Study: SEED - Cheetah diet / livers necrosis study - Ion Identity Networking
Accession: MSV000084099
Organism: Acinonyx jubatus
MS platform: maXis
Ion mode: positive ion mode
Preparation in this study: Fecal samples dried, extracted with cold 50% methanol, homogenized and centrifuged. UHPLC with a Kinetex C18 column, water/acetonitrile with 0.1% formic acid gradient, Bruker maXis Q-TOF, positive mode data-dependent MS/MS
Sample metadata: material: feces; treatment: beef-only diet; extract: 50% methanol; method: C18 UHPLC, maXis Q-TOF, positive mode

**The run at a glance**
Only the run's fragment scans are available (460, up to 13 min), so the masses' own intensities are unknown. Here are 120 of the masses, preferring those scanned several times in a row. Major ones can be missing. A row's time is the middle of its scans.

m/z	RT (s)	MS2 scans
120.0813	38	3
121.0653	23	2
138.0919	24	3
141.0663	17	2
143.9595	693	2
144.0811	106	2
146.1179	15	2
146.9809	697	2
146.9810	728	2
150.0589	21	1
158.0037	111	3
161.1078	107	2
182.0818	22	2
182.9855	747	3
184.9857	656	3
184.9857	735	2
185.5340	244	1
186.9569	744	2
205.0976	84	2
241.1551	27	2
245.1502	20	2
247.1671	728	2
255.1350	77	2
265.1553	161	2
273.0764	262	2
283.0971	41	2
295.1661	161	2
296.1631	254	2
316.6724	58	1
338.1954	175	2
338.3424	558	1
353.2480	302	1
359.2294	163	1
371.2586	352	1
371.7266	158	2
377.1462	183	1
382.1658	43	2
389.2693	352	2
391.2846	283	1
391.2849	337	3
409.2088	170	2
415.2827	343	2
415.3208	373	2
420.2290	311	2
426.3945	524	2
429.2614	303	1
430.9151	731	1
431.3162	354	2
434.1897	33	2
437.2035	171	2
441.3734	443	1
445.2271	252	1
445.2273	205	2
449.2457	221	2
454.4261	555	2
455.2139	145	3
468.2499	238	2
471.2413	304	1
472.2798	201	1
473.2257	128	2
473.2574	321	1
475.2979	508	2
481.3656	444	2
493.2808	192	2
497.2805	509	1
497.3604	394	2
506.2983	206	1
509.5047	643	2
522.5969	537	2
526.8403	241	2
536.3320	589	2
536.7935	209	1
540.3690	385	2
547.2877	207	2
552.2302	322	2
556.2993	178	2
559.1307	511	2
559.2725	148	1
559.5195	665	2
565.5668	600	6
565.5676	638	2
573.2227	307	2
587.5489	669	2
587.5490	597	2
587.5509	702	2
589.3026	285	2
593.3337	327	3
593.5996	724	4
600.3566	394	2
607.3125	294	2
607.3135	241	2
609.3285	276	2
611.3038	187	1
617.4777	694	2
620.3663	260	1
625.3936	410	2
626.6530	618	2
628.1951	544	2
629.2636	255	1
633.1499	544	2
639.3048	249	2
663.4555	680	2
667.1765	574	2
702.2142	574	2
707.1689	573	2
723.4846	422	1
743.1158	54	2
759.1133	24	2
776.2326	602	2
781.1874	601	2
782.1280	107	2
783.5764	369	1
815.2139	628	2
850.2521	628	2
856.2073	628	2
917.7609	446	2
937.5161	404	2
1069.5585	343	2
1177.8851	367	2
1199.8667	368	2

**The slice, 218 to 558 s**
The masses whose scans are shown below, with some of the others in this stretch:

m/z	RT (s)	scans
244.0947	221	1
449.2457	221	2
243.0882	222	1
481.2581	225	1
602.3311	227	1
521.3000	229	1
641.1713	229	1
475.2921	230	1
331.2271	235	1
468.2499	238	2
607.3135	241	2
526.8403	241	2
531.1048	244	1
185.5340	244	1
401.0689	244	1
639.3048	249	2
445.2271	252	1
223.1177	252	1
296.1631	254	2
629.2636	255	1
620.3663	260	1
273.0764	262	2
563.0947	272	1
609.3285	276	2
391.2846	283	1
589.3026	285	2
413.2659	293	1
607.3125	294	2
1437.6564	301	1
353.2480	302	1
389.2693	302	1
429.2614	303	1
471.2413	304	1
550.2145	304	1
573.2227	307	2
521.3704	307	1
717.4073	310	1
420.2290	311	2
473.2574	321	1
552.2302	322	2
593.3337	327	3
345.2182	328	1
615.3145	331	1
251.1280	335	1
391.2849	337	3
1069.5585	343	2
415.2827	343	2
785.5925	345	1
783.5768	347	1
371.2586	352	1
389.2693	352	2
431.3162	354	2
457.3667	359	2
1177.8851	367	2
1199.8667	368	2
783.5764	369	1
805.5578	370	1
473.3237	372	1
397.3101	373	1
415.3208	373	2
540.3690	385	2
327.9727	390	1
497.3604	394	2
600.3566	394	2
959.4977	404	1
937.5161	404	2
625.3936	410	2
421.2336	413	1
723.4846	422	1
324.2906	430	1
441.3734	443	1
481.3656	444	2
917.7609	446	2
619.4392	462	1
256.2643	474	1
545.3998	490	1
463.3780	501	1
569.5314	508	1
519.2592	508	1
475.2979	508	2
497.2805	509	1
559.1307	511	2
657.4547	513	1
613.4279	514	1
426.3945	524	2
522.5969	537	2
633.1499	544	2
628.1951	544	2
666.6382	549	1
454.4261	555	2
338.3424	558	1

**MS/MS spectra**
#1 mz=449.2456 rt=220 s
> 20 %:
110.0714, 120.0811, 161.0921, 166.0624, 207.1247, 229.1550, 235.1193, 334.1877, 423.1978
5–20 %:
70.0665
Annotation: Probably not a sample metabolite as such: magnesium adduct ion, MgC17H37N4O8+. Estimated probability 0.81.

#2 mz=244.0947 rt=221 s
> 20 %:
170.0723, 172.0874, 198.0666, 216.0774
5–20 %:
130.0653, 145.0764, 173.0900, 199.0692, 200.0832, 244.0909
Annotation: Small ions: 172.0874 C10H10N3+, 130.0653 C9H8N+.

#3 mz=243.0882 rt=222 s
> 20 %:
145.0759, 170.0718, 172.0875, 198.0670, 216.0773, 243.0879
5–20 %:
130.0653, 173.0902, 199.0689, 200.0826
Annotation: [M+H]+, C12H10N4O2, Cc1cc2nc3[nH]c(=O)[nH]c(=O)c3nc2cc1C, lumichrome [level 2] Regioisomers cannot be ruled out by MS2. Compound class: Pteridines and derivatives.
Peak formulas, by exact mass:
130.0653 = C9H8N+
145.0759 = C9H9N2+
170.0718 = C10H8N3+
172.0875 = C10H10N3+
198.0670 = C11H8N3O+
200.0826 = C11H10N3O+
216.0773 = C11H10N3O2+
243.0879 = precursor

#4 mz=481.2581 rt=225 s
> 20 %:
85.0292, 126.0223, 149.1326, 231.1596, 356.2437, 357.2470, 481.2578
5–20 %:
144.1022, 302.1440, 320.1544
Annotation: Ion C21H41N2O8S+, likely [M+H]+ of C21H40N2O8S; structure open. Estimated probability 0.94. Likely class: Fatty Acyls.
Structure candidates for C21H40N2O8S [M+H]+, most likely first:
C[N+](C)(C)CC(CC(=O)[O-])OC(=O)CCCCCCCCCCC(=O)NCCS(=O)(=O)O (in silico) (0.22)
other (0.78)
Peak formulas, by exact mass:
85.0292 = C4H5O2+
126.0223 = C2H8NO3S+
144.1022 = C7H14NO2+
149.1326 = C11H17+
231.1596 = C12H23O4+
302.1440 = C14H24NO4S+
320.1544 = C14H26NO5S+
356.2437 = C19H34NO5+
481.2578 = precursor

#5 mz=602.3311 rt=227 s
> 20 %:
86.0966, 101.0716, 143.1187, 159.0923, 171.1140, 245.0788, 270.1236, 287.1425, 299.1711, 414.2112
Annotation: Ion C29H44N7O7+, likely [M+H]+ of C29H43N7O7; structure open. Estimated probability 0.98.
Structure candidates for C29H43N7O7 [M+H]+, most likely first:
CC(C)CC(NC(=O)CN)C(=O)NC(CCC(N)=O)C(=O)NC(Cc1c[nH]c2ccccc12)C(=O)NC(C(=O)O)C(C)C (in silico) (0.07)
CCC(C)C(NC(=O)CN)C(=O)NC(CCC(N)=O)C(=O)NC(Cc1c[nH]c2ccccc12)C(=O)NC(C(=O)O)C(C)C (in silico) (0.05)
other (0.88)
Peak formulas, by exact mass:
86.0966 = C5H12N+
101.0716 = C4H9N2O+
143.1187 = C7H15N2O+
159.0923 = C10H11N2+
171.1140 = C8H15N2O2+
287.1425 = C19H17N3+•
414.2112 = C16H28N7O6+

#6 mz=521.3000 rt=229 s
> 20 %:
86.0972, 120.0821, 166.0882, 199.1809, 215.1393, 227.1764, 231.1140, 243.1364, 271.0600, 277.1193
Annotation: Ion C26H41N4O7+, likely [M+H]+ of C26H40N4O7; structure open. Estimated probability 0.97.
Structure candidates for C26H40N4O7 [M+H]+, most likely first:
CCC(C)C(N)C(=O)NC(C(=O)NC(CCC(=O)O)C(=O)NC(Cc1ccccc1)C(=O)O)C(C)CC (in silico) (0.11)
CCC(C)C(N)C(=O)NC(CC(C)C)C(=O)NC(CCC(=O)O)C(=O)NC(Cc1ccccc1)C(=O)O (in silico) (0.04)
CCC(C)C(NC(=O)C(N)CC(C)C)C(=O)NC(CCC(=O)O)C(=O)NC(Cc1ccccc1)C(=O)O (in silico) (0.04)
other (0.81)
Peak formulas, by exact mass:
86.0972 = C5H12N+
120.0821 = C8H10N+
199.1809 = C11H23N2O+
215.1393 = C10H19N2O3+
227.1764 = C12H23N2O2+
231.1140 = C13H15N2O2+
243.1364 = C14H17N3O+•
277.1193 = C14H17N2O4+

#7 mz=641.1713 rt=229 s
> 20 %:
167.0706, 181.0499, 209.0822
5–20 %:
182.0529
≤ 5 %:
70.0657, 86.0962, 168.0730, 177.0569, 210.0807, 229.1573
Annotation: Tentative composition C28H33O17+. Another ion of the same compound would help confirm this. Estimated probability 0.90.
Peak formulas, by exact mass:
167.0706 = C9H11O3+
181.0499 = C9H9O4+
209.0822 = C11H13O4+

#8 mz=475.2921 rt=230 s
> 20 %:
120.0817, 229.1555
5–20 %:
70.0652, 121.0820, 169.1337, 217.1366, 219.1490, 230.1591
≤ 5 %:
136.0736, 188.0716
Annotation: The ion is C25H39N4O5+. Estimated probability 1.00.
Peak formulas, by exact mass:
70.0652 = C4H8N+
120.0817 = C8H10N+
169.1337 = C9H17N2O+
188.0716 = C11H10NO2+
219.1490 = C13H19N2O+
229.1555 = C11H21N2O3+

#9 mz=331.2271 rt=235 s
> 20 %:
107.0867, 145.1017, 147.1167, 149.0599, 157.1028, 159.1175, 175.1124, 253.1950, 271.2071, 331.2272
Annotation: The ion is C21H31O3+. Estimated probability 1.00.
Peak formulas, by exact mass:
107.0867 = C8H11+
145.1017 = C11H13+
147.1167 = C11H15+
149.0599 = C9H9O2+
159.1175 = C12H15+
175.1124 = C12H15O+
253.1950 = C19H25+
271.2071 = C19H27O+
331.2272 = precursor

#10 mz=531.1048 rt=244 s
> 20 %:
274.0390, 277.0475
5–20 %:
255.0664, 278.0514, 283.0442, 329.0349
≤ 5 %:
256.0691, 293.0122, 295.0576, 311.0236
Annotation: The ion is C30H20NaO8+. Estimated probability 0.99.
Peak formulas, by exact mass:
255.0664 = C15H11O4+
277.0475 = C15H10NaO4+

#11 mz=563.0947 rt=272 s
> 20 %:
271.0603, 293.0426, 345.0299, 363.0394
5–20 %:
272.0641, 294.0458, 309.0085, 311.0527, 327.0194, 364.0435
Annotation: The ion is C30H20NaO10+. Estimated probability 0.99. Likely class: Isoflavonoids.
Peak formulas, by exact mass:
271.0603 = C15H11O5+
293.0426 = C15H10NaO5+
311.0527 = C15H12NaO6+

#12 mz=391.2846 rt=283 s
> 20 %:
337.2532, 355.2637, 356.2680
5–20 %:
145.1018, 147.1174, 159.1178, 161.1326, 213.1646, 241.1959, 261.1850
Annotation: Level 2: cholic acid | C24H40O5 | [M+H-H2O]+ | CC(CCC(=O)O)C1CCC2C3C(O)CC4CC(O)CCC4(C)C3CC(O)C12C Alternative with the same formula: Muricholic acid (CC(CCC(=O)O)C1CCC2C3C(O)C(O)C4CC(O)CCC4(C)C3CCC12C). Belongs to Lipids and lipid-like molecules / Steroids and steroid derivatives.
Peak formulas, by exact mass:
145.1018 = C11H13+
147.1174 = C11H15+
159.1178 = C12H15+
161.1326 = C12H17+
213.1646 = C16H21+
241.1959 = C18H25+
261.1850 = C17H25O2+
337.2532 = C24H33O+
355.2637 = C24H35O2+

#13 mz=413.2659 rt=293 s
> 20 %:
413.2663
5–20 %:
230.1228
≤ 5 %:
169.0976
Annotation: Tentative composition C24H38NaO4+. This scan alone may not settle the call.

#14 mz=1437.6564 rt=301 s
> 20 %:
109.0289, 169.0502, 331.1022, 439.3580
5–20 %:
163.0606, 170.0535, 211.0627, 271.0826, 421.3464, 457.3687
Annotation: Tentative: soyasaponin Ab (C67H104O33, [M+H]+), OC1C(CO)OC(OC2C(OC3CCC4(C)C(CCC5(C)C4CC=C4C6CC(C)(C)C(O)C(OC7OCC(O)C(OC8OC(COC(C)=O)C(OC(C)=O)C(OC(C)=O)C8OC(C)=O)C7O)C6(C)CCC45C)C3(C)CO)OC(C(=O)O)C(O)C2O)C(OC2OC(CO)C(O)C(O)C2O)C1O, or a close isomer. (Lipids and lipid-like molecules > Prenol lipids)

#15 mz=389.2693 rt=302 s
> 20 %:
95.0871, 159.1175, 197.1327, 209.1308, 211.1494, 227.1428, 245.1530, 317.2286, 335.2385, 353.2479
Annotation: The ion is C24H37O4+. Estimated probability 1.00. Likely class: Steroids and steroid derivatives.
Peak formulas, by exact mass:
159.1175 = C12H15+
197.1327 = C15H17+
211.1494 = C16H19+
317.2286 = C24H29+
335.2385 = C24H31O+
353.2479 = C24H33O2+

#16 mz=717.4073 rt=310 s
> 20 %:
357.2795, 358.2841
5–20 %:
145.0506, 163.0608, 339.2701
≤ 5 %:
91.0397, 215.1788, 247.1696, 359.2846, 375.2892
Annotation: The ion is C36H61O14+. Estimated probability 0.98. Likely class: Steroids and steroid derivatives.
Peak formulas, by exact mass:
91.0397 = C3H7O3+
145.0506 = C6H9O4+
163.0608 = C6H11O5+
339.2701 = C24H35O+
357.2795 = C24H37O2+

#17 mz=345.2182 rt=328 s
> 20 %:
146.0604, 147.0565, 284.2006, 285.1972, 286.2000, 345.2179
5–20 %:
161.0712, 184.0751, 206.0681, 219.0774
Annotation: Ion C20H29N2O3+, likely [M+H]+ of C20H28N2O3; structure open. Estimated probability 0.85.
Peak formulas, by exact mass:
146.0604 = C9H8NO+
147.0565 = C8H7N2O+
161.0712 = C9H9N2O+
219.0774 = C11H11N2O3+
284.2006 = C19H26NO+
285.1972 = C18H25N2O+
345.2179 = precursor

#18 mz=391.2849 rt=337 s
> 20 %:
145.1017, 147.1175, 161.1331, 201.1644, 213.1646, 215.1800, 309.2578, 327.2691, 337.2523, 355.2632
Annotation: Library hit: 12-Ketolithocholic acid; C24H38O4; [M+H]+; C12CC(=O)C3(C)C(C(C)CCC(=O)O)CCC3C1CCC1CC(O)CCC12C. Regioisomers cannot be ruled out by MS2. Compound class: Lipids and lipid-like molecules / Steroids and steroid derivatives.
Peak formulas, by exact mass:
145.1017 = C11H13+
147.1175 = C11H15+
161.1331 = C12H17+
201.1644 = C15H21+
213.1646 = C16H21+
215.1800 = C16H23+
309.2578 = C23H33+
327.2691 = C23H35O+
337.2523 = C24H33O+
355.2632 = C24H35O2+

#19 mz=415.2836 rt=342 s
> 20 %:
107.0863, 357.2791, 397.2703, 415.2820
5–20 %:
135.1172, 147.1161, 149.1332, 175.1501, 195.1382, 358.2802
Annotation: [M+Na]+ of C24H40O4. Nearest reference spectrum ChenoDeoxyCholic acid, CC(CCC(=O)O)C1CCC2C3C(O)CC4CC(O)CCC4(C)C3CCC12C; the fit is partial, so an isomer is as likely. The isomer Deoxycholic acid (CC(CCC(=O)O)C1CCC2C3CCC4CC(O)CCC4(C)C3CC(O)C12C) fits about as well. Class: Lipids and lipid-like molecules / Steroids and steroid derivatives.
Peak formulas, by exact mass:
107.0863 = C8H11+
135.1172 = C10H15+
149.1332 = C11H17+
195.1382 = C12H19O2+
415.2820 = precursor

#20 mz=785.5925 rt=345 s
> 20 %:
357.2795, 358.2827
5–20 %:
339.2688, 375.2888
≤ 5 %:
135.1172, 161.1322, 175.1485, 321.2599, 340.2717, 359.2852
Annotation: Comes out with scan 19, and the two masses fit one molecule, C24H40O4, as [M+Na]+ there and [2M+H]+ here. So this ion is probably C48H81O8+.
Peak formulas, by exact mass:
339.2688 = C24H35O+
357.2795 = C24H37O2+

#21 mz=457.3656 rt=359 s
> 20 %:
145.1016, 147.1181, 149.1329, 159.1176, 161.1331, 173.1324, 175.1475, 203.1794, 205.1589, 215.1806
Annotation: Ion C30H49O3+, likely [M+H]+ of C30H48O3; structure open. Estimated probability 0.73. Likely class: Prenol lipids.
Peak formulas, by exact mass:
145.1016 = C11H13+
147.1181 = C11H15+
149.1329 = C11H17+
159.1176 = C12H15+
161.1331 = C12H17+
173.1324 = C13H17+
203.1794 = C15H23+
205.1589 = C14H21O+
215.1806 = C16H23+

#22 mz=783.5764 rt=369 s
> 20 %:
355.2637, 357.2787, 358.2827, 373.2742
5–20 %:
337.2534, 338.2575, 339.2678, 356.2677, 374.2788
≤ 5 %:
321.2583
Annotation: [M+H]+ of C48H78O8; a weak lead is CC(CCC(=O)O)C1CCC2C3C(O)CC4CC(OC(=O)CCC(C)C5CCC6C7C(O)CC8CC(O)CCC8(C)C7CC(O)C56C)CCC4(C)C3CCC12C or something close to it. Estimated probability 0.52.
Structure candidates for C48H78O8 [M+H]+, most likely first:
CC(CCC(=O)O)C1CCC2C3C(O)CC4CC(OC(=O)CCC(C)C5CCC6C7C(O)CC8CC(O)CCC8(C)C7CC(O)C56C)CCC4(C)C3CCC12C (0.38)
CC(CCC(=O)OC1CCC2(C)C(C1)CC(O)C1C2CC(O)C2(C)C(C(C)CCC(=O)O)CCC12)C1CCC2C3CCC4CC(O)CCC4(C)C3CC(O)C12C (0.10)
CC(CCC(=O)OC1CCC2(C)C(C1)CC(O)C1C2CC(O)C2(C)C(C(C)CCC(=O)O)CCC12)C1CCC2C3C(O)CC4CC(O)CCC4(C)C3CCC12C (0.07)
other (0.45)
Peak formulas, by exact mass:
321.2583 = C24H33+
337.2534 = C24H33O+
355.2637 = C24H35O2+
357.2787 = C24H37O2+
373.2742 = C24H37O3+

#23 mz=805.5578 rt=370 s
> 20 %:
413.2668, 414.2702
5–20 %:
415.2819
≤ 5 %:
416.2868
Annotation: Comes out with scan 22, and together they fit one molecule, C48H78O8, as [M+H]+ there and [M+Na]+ here. [M+Na]+ of C48H78O8; a weak lead is CC(CCC(=O)O)C1CCC2C3C(O)CC4CC(OC(=O)CCC(C)C5CCC6C7C(O)CC8CC(O)CCC8(C)C7CC(O)C56C)CCC4(C)C3CCC12C or something close to it. Another ion of the same compound would help confirm this. Estimated probability 0.50.
Peak formulas, by exact mass:
413.2668 = C24H38NaO4+
415.2819 = C24H40NaO4+

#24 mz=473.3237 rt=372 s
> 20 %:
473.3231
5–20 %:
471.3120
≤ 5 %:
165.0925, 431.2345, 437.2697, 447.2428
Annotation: The ion is C27H46NaO5+. This scan alone may not settle the call.

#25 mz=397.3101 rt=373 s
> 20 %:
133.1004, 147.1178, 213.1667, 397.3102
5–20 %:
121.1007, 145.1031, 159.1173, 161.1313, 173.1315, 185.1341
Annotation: The ion is C27H41O2+. This scan alone may not settle the call.

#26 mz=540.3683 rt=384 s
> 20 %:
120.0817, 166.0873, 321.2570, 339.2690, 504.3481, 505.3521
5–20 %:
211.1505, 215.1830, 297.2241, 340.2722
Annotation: Likely Phe-DCA, CC(CCC(=O)NC(Cc1ccccc1)C(=O)O)C1CCC2C3CCC4CC(O)CCC4(C)C3CC(O)C12C (C33H49NO5, [M+H]+). Estimated probability 0.71. Likely class: Steroids and steroid derivatives.
Structure candidates for C33H49NO5 [M+H]+, most likely first:
Phe-DCA, CC(CCC(=O)NC(Cc1ccccc1)C(=O)O)C1CCC2C3CCC4CC(O)CCC4(C)C3CC(O)C12C (0.71)
Phenylalanine conjugated chenodeoxycholic acid, CC(CCC(=O)NC(Cc1ccccc1)C(=O)O)C1CCC2C3C(O)CC4CC(O)CCC4(C)C3CCC12C (0.04)
other (0.25)
Peak formulas, by exact mass:
120.0817 = C8H10N+ phenylalanine immonium
166.0873 = C9H12NO2+ (*NC(Cc1ccccc1)C(=O)O)
339.2690 = C24H35O+
504.3481 = C33H46NO3+

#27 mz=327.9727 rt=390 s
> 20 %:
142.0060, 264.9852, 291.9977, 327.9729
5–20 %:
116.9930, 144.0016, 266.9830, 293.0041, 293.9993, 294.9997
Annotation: Ion C9H6Cl2F6NO+, likely [M+H]+ of C9H5Cl2F6NO; structure open. Estimated probability 0.88.
Structure candidates for C9H5Cl2F6NO [M+H]+, most likely first:
2,5-dichloro-4-(1,1,2,3,3,3-hexafluoropropoxy)aniline, Nc1cc(Cl)c(OC(F)(F)C(F)C(F)(F)F)cc1Cl (0.48)
Nc1c(Cl)cc(OC(F)(F)C(F)C(F)(F)F)cc1Cl (in silico) (0.03)
other (0.49)
Peak formulas, by exact mass:
142.0060 = C6H5ClNO+
144.0016 = C6H4ClFN+
264.9852 = C8H4ClF6O+
291.9977 = C9H5ClF6NO+
327.9729 = precursor

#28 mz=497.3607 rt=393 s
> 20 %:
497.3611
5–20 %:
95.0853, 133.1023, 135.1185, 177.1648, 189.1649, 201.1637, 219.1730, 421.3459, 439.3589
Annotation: Tentative composition C30H50NaO4+. Estimated probability 0.69.
Peak formulas, by exact mass:
95.0853 = C7H11+
133.1023 = C10H13+
177.1648 = C13H21+
189.1649 = C14H21+
201.1637 = C15H21+
219.1730 = C13H24NaO+
421.3459 = C28H46NaO+
439.3589 = C30H47O2+
497.3611 = precursor

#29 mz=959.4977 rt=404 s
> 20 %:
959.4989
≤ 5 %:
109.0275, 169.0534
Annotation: Tentative composition C49H76NaO17+. This scan alone may not settle the call.

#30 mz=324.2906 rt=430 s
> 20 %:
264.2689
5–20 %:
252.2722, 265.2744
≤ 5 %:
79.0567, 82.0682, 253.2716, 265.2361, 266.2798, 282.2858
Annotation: The ion is C20H38NO2+. This scan alone may not settle the call. Estimated probability 0.93.
Peak formulas, by exact mass:
264.2689 = C18H34N+

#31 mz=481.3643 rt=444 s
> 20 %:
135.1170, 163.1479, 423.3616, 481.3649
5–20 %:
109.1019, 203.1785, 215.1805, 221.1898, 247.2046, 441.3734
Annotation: Ion C30H50NaO3+, likely [M+Na]+ of C30H50O3; structure open. Estimated probability 0.84.
Peak formulas, by exact mass:
109.1019 = C8H13+
135.1170 = C10H15+
163.1479 = C12H19+
215.1805 = C16H23+
221.1898 = C15H25O+
247.2046 = C15H28NaO+
423.3616 = C28H48NaO+
481.3649 = precursor

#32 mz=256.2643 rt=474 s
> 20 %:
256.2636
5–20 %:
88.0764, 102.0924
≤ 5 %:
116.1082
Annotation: [M+H]+ of C16H33NO; probably Palmitamide, CCCCCCCCCCCCCCCC(N)=O or a near isomer. Estimated probability 0.76. Likely class: Fatty Acyls.
Peak formulas, by exact mass:
88.0764 = C4H10NO+
102.0924 = C5H12NO+
116.1082 = C6H14NO+
256.2636 = precursor

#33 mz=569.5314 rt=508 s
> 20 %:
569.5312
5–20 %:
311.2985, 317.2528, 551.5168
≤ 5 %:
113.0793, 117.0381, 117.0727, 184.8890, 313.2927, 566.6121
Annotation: Likely inorganic or metal-containing ion. This scan alone may not settle the call. Estimated probability 0.70.

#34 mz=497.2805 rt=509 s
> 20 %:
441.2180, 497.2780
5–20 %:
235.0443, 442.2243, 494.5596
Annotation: Ion C28H43NaO4P+, likely [M+Na]+ of C28H43O4P; structure open. Estimated probability 0.84. Likely class: Organic phosphoric acids and derivatives. Another ion of the same compound would help confirm this.
Peak formulas, by exact mass:
441.2180 = C24H35NaO4P+
497.2780 = precursor

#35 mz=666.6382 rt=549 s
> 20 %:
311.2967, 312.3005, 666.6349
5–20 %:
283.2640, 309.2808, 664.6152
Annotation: Tentative composition C42H84NO4+. Estimated probability 0.64.
Peak formulas, by exact mass:
283.2640 = C18H35O2+
309.2808 = C20H37O2+
311.2967 = C20H39O2+
666.6349 = precursor

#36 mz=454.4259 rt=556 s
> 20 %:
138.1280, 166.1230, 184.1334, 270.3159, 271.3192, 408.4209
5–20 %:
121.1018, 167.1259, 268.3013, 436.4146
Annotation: [M+H]+ of C28H55NO3; a weak lead is 10-(octadecylamino)-10-oxodecanoic acid, CCCCCCCCCCCCCCCCCCNC(=O)CCCCCCCCC(=O)O or something close to it. Estimated probability 0.69. Likely class: Fatty Acyls.
Peak formulas, by exact mass:
121.1018 = C9H13+
138.1280 = C9H16N+
166.1230 = C10H16NO+
184.1334 = C10H18NO2+
268.3013 = C18H38N+
270.3159 = C18H40N+
408.4209 = C27H54NO+
436.4146 = C28H54NO2+

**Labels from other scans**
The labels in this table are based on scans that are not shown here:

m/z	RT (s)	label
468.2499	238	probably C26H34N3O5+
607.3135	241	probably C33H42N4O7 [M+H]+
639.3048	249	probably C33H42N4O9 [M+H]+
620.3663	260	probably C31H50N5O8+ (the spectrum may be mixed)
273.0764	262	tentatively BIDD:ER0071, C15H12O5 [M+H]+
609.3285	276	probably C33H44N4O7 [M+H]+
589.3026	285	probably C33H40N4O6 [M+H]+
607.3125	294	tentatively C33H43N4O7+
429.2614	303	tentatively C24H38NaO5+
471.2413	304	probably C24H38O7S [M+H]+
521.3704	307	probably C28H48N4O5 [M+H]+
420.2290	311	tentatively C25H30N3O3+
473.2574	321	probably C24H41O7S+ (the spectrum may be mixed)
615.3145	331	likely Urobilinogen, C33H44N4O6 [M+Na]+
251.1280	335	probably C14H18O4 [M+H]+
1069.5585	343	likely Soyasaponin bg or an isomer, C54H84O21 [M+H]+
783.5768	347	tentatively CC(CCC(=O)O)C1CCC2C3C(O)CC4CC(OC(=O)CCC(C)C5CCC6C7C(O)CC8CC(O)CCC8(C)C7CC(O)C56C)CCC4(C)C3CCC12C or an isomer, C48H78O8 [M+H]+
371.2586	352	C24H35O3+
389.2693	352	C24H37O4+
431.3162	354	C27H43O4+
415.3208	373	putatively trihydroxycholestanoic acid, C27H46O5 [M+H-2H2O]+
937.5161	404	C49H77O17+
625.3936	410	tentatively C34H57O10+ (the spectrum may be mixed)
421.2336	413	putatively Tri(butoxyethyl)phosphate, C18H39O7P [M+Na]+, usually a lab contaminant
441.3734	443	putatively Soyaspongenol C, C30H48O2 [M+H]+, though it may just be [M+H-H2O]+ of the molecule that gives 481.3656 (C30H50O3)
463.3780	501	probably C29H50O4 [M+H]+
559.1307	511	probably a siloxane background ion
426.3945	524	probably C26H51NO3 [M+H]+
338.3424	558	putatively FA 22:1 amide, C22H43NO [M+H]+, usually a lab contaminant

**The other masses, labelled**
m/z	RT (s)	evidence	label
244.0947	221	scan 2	unknown
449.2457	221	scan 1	probably a magnesium adduct ion
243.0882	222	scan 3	putatively lumichrome, C12H10N4O2 [M+H]+
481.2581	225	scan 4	probably C21H40N2O8S [M+H]+
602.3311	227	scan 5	probably C29H43N7O7 [M+H]+
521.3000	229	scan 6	probably C26H40N4O7 [M+H]+
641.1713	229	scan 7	tentatively C28H33O17+
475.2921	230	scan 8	C25H39N4O5+
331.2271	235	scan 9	C21H31O3+
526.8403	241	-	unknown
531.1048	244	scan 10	C30H20NaO8+
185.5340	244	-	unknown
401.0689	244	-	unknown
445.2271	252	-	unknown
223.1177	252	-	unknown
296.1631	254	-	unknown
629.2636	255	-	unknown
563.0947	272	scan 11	C30H20NaO10+
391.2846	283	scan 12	putatively cholic acid or an isomer, C24H40O5 [M+H-H2O]+
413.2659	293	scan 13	tentatively C24H38NaO4+
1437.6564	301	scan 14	tentatively soyasaponin Ab or an isomer, C67H104O33 [M+H]+
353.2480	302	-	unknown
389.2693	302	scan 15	C24H37O4+
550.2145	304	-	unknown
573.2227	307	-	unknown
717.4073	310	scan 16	C36H61O14+
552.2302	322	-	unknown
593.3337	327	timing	probably [M+H]+ of the molecule that gives 615.3145 (likely Urobilinogen)
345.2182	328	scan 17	probably C20H28N2O3 [M+H]+
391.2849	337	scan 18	putatively 12-Ketolithocholic acid, C24H38O4 [M+H]+
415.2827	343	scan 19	tentatively ChenoDeoxyCholic acid or an isomer, C24H40O4 [M+Na]+
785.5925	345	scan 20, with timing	probably [2M+H]+ of the molecule that gives 415.2827 (tentatively ChenoDeoxyCholic acid or an isomer)
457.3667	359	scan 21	probably C30H48O3 [M+H]+
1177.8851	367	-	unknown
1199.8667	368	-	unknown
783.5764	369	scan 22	tentatively CC(CCC(=O)O)C1CCC2C3C(O)CC4CC(OC(=O)CCC(C)C5CCC6C7C(O)CC8CC(O)CCC8(C)C7CC(O)C56C)CCC4(C)C3CCC12C or an isomer, C48H78O8 [M+H]+
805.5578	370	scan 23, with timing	probably [M+Na]+ of the molecule that gives 783.5764 (C48H78O8)
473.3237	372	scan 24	probably C27H46NaO5+
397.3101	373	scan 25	probably C27H41O2+
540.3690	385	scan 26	likely Phe-DCA, C33H49NO5 [M+H]+
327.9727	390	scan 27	probably C9H5Cl2F6NO [M+H]+
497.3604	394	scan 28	tentatively C30H50NaO4+
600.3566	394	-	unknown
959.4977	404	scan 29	tentatively C49H76NaO17+
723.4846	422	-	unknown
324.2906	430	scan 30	probably C20H38NO2+
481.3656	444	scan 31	probably C30H50O3 [M+Na]+
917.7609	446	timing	probably [2M+H]+ of the molecule that gives 481.3656 (C30H50O3)
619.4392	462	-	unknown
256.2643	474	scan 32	likely Palmitamide or an isomer, C16H33NO [M+H]+, usually a lab contaminant
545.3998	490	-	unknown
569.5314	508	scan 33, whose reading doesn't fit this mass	unknown
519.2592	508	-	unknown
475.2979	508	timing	probably [M+H]+ of the molecule that gives 497.2805 (C28H43O4P)
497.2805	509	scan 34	probably C28H43O4P [M+Na]+
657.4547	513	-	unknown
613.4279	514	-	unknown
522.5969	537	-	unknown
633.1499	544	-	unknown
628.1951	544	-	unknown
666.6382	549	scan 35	tentatively C42H84NO4+
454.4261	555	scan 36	tentatively 10-(octadecylamino)-10-oxodecanoic acid or an isomer, C28H55NO3 [M+H]+, usually a lab contaminant

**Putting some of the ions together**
- At 331 s, 2 masses probably come from one molecule, likely Urobilinogen (C33H44N4O6): 615.3145 [M+Na]+ and 593.3337 [M+H]+.
- At 343 s, 2 masses probably come from one molecule, tentatively ChenoDeoxyCholic acid or an isomer (C24H40O4): 415.2827 [M+Na]+ and 785.5925 [2M+H]+.
- At 369 s, 2 masses probably come from one molecule, tentatively CC(CCC(=O)O)C1CCC2C3C(O)CC4CC(OC(=O)CCC(C)C5CCC6C7C(O)CC8CC(O)CCC8(C)C7CC(O)C56C)CCC4(C)C3CCC12C or an isomer (C48H78O8): 783.5764 [M+H]+ and 805.5578 [M+Na]+.
- At 444 s, 2 masses probably come from one molecule, C30H50O3: 481.3656 [M+Na]+ and 917.7609 [2M+H]+.
- At 509 s, 2 masses probably come from one molecule, C28H43O4P: 497.2805 [M+Na]+ and 475.2979 [M+H]+.